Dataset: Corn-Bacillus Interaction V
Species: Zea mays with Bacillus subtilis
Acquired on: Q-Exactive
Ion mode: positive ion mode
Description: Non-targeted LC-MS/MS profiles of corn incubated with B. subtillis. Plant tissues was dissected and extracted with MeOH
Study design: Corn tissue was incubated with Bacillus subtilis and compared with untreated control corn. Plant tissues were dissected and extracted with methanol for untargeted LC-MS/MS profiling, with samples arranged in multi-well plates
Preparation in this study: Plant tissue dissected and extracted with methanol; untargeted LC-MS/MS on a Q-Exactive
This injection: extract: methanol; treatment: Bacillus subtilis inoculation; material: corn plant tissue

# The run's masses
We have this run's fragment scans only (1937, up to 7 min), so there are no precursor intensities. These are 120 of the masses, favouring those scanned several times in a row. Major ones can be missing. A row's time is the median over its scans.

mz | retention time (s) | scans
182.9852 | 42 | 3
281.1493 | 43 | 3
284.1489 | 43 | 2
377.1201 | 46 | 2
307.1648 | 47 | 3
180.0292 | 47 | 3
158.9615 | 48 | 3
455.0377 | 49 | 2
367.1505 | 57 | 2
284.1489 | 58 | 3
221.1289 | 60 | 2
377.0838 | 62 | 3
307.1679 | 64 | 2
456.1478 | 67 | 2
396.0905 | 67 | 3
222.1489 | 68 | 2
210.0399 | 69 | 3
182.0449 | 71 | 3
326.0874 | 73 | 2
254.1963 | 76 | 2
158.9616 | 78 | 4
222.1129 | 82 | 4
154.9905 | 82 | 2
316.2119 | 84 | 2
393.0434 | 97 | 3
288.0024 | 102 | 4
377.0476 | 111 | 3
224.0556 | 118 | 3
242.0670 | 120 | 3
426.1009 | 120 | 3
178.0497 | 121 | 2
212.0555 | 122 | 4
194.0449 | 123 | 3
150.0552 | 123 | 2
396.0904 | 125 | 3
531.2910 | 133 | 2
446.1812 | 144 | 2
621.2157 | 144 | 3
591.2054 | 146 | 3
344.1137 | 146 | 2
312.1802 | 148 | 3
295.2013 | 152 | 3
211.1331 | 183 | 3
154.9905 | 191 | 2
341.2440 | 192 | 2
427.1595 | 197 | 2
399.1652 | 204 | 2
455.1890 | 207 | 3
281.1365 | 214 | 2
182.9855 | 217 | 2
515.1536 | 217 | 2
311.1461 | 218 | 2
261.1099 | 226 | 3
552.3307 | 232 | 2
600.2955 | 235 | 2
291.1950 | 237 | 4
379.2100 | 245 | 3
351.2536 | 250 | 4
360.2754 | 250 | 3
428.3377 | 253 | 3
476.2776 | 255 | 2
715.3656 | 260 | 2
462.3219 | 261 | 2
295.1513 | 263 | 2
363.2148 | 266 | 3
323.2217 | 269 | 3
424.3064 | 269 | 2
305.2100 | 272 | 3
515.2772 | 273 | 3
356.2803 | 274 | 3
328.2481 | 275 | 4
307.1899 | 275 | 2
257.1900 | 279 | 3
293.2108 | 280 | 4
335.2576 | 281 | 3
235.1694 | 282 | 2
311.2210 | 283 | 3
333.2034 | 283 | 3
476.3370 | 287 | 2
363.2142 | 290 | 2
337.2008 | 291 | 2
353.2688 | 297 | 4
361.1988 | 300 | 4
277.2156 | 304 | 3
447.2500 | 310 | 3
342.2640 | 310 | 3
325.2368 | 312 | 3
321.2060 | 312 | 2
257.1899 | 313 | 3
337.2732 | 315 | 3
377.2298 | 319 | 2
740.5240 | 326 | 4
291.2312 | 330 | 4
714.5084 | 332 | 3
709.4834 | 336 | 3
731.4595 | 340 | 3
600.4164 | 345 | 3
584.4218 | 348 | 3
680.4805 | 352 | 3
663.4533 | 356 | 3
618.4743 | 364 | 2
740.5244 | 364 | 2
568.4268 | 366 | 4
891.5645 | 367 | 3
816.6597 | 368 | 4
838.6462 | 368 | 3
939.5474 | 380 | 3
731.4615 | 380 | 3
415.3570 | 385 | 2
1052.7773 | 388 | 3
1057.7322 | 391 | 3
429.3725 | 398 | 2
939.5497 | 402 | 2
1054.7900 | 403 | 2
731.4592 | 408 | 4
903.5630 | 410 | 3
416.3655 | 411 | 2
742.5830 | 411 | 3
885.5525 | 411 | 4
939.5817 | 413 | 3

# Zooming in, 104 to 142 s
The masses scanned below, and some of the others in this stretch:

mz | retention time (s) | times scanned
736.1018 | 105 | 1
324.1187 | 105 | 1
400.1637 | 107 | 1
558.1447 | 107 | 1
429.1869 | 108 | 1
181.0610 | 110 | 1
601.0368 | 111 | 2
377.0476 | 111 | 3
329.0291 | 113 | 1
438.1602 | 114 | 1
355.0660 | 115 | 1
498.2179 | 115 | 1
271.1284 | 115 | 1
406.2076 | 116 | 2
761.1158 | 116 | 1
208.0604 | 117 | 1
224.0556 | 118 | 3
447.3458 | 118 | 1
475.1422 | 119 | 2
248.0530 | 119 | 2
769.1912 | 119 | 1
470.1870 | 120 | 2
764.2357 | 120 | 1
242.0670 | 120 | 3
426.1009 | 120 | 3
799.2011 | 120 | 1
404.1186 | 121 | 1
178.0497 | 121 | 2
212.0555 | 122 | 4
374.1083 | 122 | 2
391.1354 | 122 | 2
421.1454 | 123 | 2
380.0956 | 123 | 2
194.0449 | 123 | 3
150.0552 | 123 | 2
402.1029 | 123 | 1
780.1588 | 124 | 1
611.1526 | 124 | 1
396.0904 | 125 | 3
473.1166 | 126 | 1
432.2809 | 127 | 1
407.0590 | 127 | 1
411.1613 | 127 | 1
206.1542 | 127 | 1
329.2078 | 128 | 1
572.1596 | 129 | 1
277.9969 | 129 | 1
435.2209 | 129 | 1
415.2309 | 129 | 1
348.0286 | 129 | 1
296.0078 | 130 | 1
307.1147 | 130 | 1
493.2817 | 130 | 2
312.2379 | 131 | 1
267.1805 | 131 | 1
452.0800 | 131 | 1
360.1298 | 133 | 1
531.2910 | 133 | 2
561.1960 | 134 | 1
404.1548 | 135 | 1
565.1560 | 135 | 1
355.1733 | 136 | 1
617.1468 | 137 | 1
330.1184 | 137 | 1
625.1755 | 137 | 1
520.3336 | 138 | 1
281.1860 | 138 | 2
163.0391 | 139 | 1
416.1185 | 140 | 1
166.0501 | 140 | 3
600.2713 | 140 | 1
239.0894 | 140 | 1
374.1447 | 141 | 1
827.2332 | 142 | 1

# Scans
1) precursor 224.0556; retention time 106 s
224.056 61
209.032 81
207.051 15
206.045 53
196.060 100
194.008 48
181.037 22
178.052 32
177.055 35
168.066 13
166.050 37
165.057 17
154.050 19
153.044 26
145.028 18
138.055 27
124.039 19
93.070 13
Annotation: Tentative composition C10H10NO5+.

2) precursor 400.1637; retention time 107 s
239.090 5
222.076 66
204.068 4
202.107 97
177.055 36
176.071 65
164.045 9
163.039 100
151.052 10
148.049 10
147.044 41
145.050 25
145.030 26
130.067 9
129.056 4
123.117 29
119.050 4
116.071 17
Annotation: Low-mass fragments fit 123.117 C9H15+, 116.071 C5H10NO2+. No formula scored well. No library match.

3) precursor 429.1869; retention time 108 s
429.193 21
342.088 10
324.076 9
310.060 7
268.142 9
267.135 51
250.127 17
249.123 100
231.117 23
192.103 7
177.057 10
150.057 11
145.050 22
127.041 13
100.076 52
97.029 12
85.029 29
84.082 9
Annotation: Neutral losses: C6H10O5 to 267.135, C6H12O6 to 249.123. Low-mass fragments fit 97.029 C5H5O2+, 85.029 C4H5O2+, 84.082 C5H10N+. No formula scored well. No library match.

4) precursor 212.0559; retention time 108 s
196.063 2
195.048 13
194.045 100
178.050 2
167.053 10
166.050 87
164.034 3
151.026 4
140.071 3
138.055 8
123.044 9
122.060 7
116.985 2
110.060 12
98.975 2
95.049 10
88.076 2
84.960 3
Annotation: Composition C9H10NO5+; not identified further.

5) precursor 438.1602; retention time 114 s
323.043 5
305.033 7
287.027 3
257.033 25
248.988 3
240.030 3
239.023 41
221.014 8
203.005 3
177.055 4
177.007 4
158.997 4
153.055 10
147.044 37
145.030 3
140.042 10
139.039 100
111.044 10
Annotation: Composition C17H28NO12+; not identified further.

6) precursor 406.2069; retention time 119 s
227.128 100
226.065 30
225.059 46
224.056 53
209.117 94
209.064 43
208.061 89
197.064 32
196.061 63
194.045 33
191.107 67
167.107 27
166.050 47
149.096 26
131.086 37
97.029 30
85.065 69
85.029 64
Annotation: Assigned product ions: 227.128 C12H19O4+, 209.117 C12H17O3+, 208.061 C10H10NO4+, 191.107 C12H15O2+, 85.065 C5H9O+, 85.029 C4H5O2+. Composition C18H32NO9+; not identified further.

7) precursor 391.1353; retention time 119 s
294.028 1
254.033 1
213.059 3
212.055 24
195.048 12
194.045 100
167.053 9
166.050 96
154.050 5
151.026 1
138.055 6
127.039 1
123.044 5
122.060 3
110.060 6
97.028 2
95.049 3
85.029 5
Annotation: DIMBOA + O-Hex, COc1ccc2c(c1)OC(OC1OC(CO)C(O)C(O)C1O)C(=O)N2O or a close isomer (C15H19NO10, [M+NH4]+).

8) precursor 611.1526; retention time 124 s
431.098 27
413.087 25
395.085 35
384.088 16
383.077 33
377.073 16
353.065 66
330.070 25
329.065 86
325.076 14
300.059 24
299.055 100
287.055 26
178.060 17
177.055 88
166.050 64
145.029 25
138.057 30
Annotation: No formula scored well. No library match.

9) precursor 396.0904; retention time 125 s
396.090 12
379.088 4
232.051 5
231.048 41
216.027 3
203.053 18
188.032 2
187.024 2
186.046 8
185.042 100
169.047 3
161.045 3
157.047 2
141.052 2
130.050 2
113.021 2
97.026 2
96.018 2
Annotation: Appears at about the same time as scan 7, and together they fit one molecule, C15H19NO10, as [M+NH4]+ there and [M+Na]+ here. Fragments: 231.048 C7H12NaO7+, 185.042 C6H10NaO5+. [M+Na]+ of C15H19NO10; probably DIMBOA + O-Hex, COc1ccc2c(c1)OC(OC1OC(CO)C(O)C(O)C1O)C(=O)N2O or a near isomer.

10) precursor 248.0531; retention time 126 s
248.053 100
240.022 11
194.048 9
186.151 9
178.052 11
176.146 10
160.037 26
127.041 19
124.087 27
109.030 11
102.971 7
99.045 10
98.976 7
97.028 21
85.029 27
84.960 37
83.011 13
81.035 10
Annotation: Likely formula C10H11NO5 ([M+Na]+, ion C10H11NNaO5+). This scan alone may not settle the call.

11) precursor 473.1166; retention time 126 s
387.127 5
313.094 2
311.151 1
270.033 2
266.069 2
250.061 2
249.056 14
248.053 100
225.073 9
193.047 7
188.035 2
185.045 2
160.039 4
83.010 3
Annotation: Tentative composition C20H22N2NaO10+.

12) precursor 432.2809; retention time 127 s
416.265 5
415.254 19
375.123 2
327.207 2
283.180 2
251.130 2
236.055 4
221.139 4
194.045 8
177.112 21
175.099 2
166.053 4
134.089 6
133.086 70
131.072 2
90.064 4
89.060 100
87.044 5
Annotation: Neutral losses: NH3 to 415.254. Peaks explained: 415.254 C18H39O10+, 177.112 C8H17O4+, 133.086 C6H13O3+, 89.060 C4H9O2+. Likely Nonaethylene glycol, OCCOCCOCCOCCOCCOCCOCCOCCOCCO (C18H38O10, [M+NH4]+).
Ranked candidates for C18H38O10 [M+NH4]+:
- Nonaethylene glycol, OCCOCCOCCOCCOCCOCCOCCOCCOCCO (0.87)
- something else (0.13)

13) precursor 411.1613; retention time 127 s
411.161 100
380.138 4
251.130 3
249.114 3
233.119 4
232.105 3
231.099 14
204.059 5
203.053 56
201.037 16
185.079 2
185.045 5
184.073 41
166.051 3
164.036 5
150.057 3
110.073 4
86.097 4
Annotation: Neutral losses: C6H12O6 to 231.099. Low-mass fragments fit 86.097 C5H12N+. No formula scored well. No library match.

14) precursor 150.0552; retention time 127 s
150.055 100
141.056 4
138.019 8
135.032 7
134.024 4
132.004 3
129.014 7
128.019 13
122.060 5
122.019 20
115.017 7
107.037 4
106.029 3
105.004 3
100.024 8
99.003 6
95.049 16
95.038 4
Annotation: Neutral losses: CO to 122.060. Peaks explained: 122.060 C7H8NO+, 95.049 C6H7O+. Tentative composition C8H8NO2+.

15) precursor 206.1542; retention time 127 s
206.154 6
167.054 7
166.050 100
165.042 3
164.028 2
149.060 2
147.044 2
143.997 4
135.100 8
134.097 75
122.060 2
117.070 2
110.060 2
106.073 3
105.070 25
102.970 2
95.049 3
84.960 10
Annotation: Assigned product ions: 134.097 C9H12N+, 105.070 C8H9+. Tentative composition C13H20NO+. Much of the strong signal is not assigned to this ion.

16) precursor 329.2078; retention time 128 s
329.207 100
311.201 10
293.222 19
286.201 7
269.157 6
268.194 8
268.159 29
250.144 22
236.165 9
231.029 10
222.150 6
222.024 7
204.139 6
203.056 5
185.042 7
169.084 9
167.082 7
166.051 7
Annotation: Neutral losses: HNCO to 286.201. No formula scored well. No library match.

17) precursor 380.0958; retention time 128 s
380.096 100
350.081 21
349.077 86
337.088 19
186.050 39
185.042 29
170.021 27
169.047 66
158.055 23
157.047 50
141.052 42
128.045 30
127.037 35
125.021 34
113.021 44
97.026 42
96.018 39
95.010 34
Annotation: Neutral losses: HNCO to 337.088. Likely formula C15H19NO9 ([M+Na]+, ion C15H19NNaO9+).
Ranked candidates for C15H19NO9 [M+Na]+:
- CON1C(=O)C(OC2OC(CO)C(O)C(O)C2O)Oc2ccccc21 (0.45)
- something else (0.55)

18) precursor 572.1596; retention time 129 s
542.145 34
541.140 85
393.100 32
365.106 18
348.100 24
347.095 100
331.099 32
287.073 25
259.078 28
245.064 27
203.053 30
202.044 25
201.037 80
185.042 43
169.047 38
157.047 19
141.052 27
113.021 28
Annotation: Tentative composition C22H31NNaO15+.

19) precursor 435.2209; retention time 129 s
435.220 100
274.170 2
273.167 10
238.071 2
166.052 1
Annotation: Neutral losses: C6H10O5 to 273.167. Likely formula C18H36O10 ([M+Na]+, ion C18H36NaO10+). This scan alone may not settle the call.

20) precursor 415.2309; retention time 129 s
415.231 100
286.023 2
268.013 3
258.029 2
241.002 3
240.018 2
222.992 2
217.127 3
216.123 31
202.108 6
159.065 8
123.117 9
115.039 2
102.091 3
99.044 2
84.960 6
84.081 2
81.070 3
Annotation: Low-mass fragments fit 123.117 C9H15+, 115.039 C5H7O3+, 84.081 C5H10N+, 81.070 C6H9+. No formula scored well. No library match.

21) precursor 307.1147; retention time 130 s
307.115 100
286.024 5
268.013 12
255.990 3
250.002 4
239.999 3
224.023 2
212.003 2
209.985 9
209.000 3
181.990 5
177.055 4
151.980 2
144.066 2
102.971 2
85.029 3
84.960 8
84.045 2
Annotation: Low-mass fragments fit 144.066 C6H10NO3+, 85.029 C4H5O2+, 84.045 C4H6NO+. No formula scored well. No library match.

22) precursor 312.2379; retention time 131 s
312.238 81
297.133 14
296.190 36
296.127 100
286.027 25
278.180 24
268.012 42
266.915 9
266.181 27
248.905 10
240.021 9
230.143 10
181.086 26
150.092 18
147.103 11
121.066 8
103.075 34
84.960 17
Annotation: No formula scored well. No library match.

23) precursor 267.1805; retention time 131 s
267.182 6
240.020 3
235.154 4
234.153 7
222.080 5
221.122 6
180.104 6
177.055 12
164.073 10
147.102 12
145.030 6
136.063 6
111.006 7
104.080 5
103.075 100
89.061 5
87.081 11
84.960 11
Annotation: Tentatively 2,5,8,11,14,17-Hexaoxaoctadecane, COCCOCCOCCOCCOCCOC (C12H26O6, [M+H]+).
Ranked candidates for C12H26O6 [M+H]+:
- 2,5,8,11,14,17-Hexaoxaoctadecane, COCCOCCOCCOCCOCCOC (0.58)
- something else (0.42)

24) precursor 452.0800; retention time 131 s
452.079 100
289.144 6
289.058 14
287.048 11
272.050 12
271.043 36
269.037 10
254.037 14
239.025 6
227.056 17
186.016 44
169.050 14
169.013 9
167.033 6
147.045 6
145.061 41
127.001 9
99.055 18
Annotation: Likely formula C17H19NO12 ([M+Na]+, ion C17H19NNaO12+). This ion alone may not settle the call.

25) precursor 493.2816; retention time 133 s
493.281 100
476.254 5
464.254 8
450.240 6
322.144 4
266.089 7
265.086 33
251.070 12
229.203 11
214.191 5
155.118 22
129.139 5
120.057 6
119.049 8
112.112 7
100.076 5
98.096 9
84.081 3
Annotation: Neutral losses: NH3 to 476.254. Peaks explained: 265.086 C17H13O3+, 251.070 C16H11O3+, 229.203 C11H25N4O+, 155.118 C8H15N2O+, 119.049 C8H7O+, 98.096 C6H12N+. [M+H]+ of C28H36N4O4; a weak lead is O=C1C2c3cc(ccc3OC2c2ccc(O)cc2)C2CC(O)=NCCCN1CCCCNCCCN2 or something close to it.
Ranked candidates for C28H36N4O4 [M+H]+:
- O=C1C2c3cc(ccc3OC2c2ccc(O)cc2)C2CC(O)=NCCCN1CCCCNCCCN2 (0.35)
- O=C1CC2NCCCNCCCCN(CCCN1)C(=O)C=Cc1ccc(O)c(c1)Oc1ccc2cc1 (0.12)
- O=C1CC2NCCCNCCCCN(CCCN1)C(=O)C1c3c(cccc32)OC1c1ccc(O)cc1 (0.11)
- O=C1CC2NCCCCNCCCN(CCCN1)C(=O)C1c3cc2ccc3OC1c1ccc(O)cc1 (0.06)
- something else (0.36)

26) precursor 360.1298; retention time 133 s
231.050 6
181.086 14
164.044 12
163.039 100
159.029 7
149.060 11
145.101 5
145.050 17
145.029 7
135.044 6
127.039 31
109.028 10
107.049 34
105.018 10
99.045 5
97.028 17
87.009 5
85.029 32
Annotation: Likely formula C15H18O9 ([M+NH4]+, ion C15H22NO9+).
Ranked candidates for C15H18O9 [M+NH4]+:
- Glucocaffeic acid, O=C(O)C=Cc1ccc(OC2OC(CO)C(O)C(O)C2O)c(O)c1 (0.09)
- Caffeic acid hexoside, O=C(C=Cc1ccc(O)c(O)c1)OC1OC(CO)C(O)C(O)C1O (0.08)
- something else (0.83)

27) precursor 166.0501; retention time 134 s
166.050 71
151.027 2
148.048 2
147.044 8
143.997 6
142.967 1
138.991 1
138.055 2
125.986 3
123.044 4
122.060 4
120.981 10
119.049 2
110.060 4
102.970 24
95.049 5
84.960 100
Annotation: Composition C8H8NO3+; not identified further. May be an in-source fragment. Much of the strong signal is not assigned to this ion.

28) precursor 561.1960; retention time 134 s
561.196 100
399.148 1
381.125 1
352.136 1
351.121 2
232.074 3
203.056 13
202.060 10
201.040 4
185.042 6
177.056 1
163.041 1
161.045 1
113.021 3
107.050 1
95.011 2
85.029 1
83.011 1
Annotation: Assigned ions: 351.121 C19H20NaO5+, 203.056 C8H11O6+, 201.040 C8H9O6+, 185.042 C6H10NaO5+, 113.021 C3H6NaO3+, 95.011 C3H4NaO2+. [M+Na]+ of C26H34O12; a weak lead is COc1cc(C(OC2OC(CO)C(O)C(O)C2O)C(CO)Oc2ccc(C=CCO)cc2OC)ccc1O or something close to it. Likely class: Organooxygen compounds.
Ranked candidates for C26H34O12 [M+Na]+:
- COc1cc(C(OC2OC(CO)C(O)C(O)C2O)C(CO)Oc2ccc(C=CCO)cc2OC)ccc1O (0.23)
- COc1ccc(C(OC2OC(CO)C(O)C(O)C2O)C(CO)Oc2ccc(C=CCO)cc2OC)cc1O (0.10)
- Citrusin A, COc1cc(C=CCO)ccc1OC(CO)C(O)c1ccc(OC2OC(CO)C(O)C(O)C2O)c(OC)c1 (0.06)
- COc1cc(C(O)C(COC2OC(CO)C(O)C(O)C2O)Oc2ccc(C=CCO)cc2OC)ccc1O (0.05)
- something else (0.56)

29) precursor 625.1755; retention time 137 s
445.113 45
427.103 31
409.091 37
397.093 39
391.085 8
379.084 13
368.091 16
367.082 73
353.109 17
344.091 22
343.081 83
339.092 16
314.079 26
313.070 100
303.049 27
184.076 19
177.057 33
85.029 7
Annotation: Assigned product ions: 445.113 C22H21O10+, 367.082 C20H15O7+, 343.081 C18H15O7+, 313.070 C17H13O6+. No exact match. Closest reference: Saponarin, O=c1cc(-c2ccc(O)cc2)oc2cc(OC3OC(CO)C(O)C(O)C3O)c(C3OC(CO)C(O)C(O)C3O)c(O)c12 ([M+H]+ 595.1657), shifted by +30.0106 (+CH2O). So [M+H]+ of C28H32O16. The scaffold is a hypothesis.

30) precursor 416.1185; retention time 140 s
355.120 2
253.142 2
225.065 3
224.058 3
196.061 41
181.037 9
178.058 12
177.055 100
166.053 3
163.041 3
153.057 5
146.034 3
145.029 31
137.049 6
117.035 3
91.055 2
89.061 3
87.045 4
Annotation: Composition C17H22NO11+; not identified further.

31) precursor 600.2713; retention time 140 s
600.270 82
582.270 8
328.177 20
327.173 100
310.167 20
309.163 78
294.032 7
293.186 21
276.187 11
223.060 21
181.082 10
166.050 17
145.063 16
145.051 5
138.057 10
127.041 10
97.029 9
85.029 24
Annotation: Low-mass fragments fit 97.029 C5H5O2+, 85.029 C4H5O2+. No formula scored well. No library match.

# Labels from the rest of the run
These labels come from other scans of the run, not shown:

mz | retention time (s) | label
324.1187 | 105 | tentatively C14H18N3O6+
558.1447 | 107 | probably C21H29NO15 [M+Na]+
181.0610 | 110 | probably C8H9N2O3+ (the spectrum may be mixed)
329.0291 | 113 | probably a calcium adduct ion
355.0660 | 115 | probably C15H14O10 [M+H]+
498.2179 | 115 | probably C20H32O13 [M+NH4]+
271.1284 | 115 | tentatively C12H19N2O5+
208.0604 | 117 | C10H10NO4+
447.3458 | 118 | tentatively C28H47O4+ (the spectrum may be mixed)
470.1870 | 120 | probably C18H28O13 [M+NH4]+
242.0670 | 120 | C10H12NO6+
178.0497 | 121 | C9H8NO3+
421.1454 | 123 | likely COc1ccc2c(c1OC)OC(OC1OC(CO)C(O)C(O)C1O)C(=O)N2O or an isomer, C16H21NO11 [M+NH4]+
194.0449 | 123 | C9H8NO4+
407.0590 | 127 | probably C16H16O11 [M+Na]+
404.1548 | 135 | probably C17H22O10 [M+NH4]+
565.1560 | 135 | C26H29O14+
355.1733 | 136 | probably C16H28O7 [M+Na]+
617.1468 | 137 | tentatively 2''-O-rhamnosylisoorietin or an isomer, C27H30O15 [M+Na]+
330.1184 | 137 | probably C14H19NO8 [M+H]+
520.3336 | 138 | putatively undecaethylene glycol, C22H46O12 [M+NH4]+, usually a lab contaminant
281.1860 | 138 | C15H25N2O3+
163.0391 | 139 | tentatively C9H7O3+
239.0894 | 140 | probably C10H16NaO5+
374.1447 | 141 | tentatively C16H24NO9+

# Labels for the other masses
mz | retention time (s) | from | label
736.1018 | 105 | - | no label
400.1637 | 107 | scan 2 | no label
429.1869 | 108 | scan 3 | no label
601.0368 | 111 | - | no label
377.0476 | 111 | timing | probably [M+Na]+ of the molecule that gives 355.0660 (C15H14O10)
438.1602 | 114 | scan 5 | C17H28NO12+
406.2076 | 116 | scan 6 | C18H32NO9+
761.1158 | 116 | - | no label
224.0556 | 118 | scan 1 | tentatively C10H10NO5+
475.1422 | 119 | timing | probably [M+Na]+ of the molecule that gives 470.1870 (C18H28O13)
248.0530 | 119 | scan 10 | probably C10H11NO5 [M+Na]+
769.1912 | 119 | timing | probably [2M+Na]+ of the molecule that gives 391.1354 (DIMBOA + O-Hex or an isomer)
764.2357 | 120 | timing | probably [2M+NH4]+ of the molecule that gives 391.1354 (DIMBOA + O-Hex or an isomer)
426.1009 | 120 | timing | probably [M+Na]+ of the molecule that gives 421.1454 (C16H21NO11)
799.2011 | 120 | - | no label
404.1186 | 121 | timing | probably [M+H]+ of the molecule that gives 421.1454 (C16H21NO11)
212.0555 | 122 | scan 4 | C9H10NO5+
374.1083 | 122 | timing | probably [M+H]+ of the molecule that gives 391.1354 (DIMBOA + O-Hex or an isomer)
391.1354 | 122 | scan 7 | DIMBOA + O-Hex or an isomer, C15H19NO10 [M+NH4]+
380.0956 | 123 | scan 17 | probably C15H19NO9 [M+Na]+
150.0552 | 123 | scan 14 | tentatively C8H8NO2+
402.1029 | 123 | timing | probably [M+NH4]+ of the molecule that gives 407.0590 (C16H16O11)
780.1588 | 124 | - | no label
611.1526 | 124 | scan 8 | no label
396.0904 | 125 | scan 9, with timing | probably [M+Na]+ of the molecule that gives 391.1354 (DIMBOA + O-Hex or an isomer)
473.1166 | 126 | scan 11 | tentatively C20H22N2NaO10+
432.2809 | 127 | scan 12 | likely Nonaethylene glycol, C18H38O10 [M+NH4]+, usually a lab contaminant
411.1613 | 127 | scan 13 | no label
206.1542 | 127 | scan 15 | tentatively C13H20NO+ (the spectrum may be mixed)
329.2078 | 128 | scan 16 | no label
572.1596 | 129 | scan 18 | tentatively C22H31NNaO15+
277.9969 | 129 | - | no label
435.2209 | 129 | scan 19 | probably C18H36O10 [M+Na]+
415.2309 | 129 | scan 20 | no label
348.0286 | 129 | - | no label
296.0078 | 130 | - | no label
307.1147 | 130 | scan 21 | no label
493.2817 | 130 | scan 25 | tentatively O=C1C2c3cc(ccc3OC2c2ccc(O)cc2)C2CC(O)=NCCCN1CCCCNCCCN2 or an isomer, C28H36N4O4 [M+H]+
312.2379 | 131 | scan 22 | no label
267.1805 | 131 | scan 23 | tentatively 2,5,8,11,14,17-Hexaoxaoctadecane, C12H26O6 [M+H]+, usually a lab contaminant
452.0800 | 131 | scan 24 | probably C17H19NO12 [M+Na]+
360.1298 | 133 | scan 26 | probably C15H18O9 [M+NH4]+
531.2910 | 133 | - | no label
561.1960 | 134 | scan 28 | tentatively COc1cc(C(OC2OC(CO)C(O)C(O)C2O)C(CO)Oc2ccc(C=CCO)cc2OC)ccc1O or an isomer, C26H34O12 [M+Na]+
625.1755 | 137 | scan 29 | probably C28H32O16 [M+H]+
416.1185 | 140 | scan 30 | C17H22NO11+
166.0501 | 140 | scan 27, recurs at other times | probably C8H8NO3+ (the spectrum may be mixed) (perhaps background, or a peak's tail)
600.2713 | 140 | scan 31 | no label
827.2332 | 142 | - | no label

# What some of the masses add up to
- At 115 s, 2 masses probably come from one molecule, C15H14O10: 355.0660 [M+H]+ and 377.0476 [M+Na]+.
- At 120 s, 2 masses probably come from one molecule, C18H28O13: 470.1870 [M+NH4]+ and 475.1422 [M+Na]+.
- At 122 s, 5 masses probably come from one molecule, DIMBOA + O-Hex or an isomer (C15H19NO10): 391.1354 [M+NH4]+, 374.1083 [M+H]+, 396.0904 [M+Na]+, 769.1912 [2M+Na]+ and 764.2357 [2M+NH4]+.
- At 123 s, 3 masses probably come from one molecule, likely COc1ccc2c(c1OC)OC(OC1OC(CO)C(O)C(O)C1O)C(=O)N2O or an isomer (C16H21NO11): 421.1454 [M+NH4]+, 404.1186 [M+H]+ and 426.1009 [M+Na]+.
- At 127 s, 2 masses probably come from one molecule, C16H16O11: 407.0590 [M+Na]+ and 402.1029 [M+NH4]+.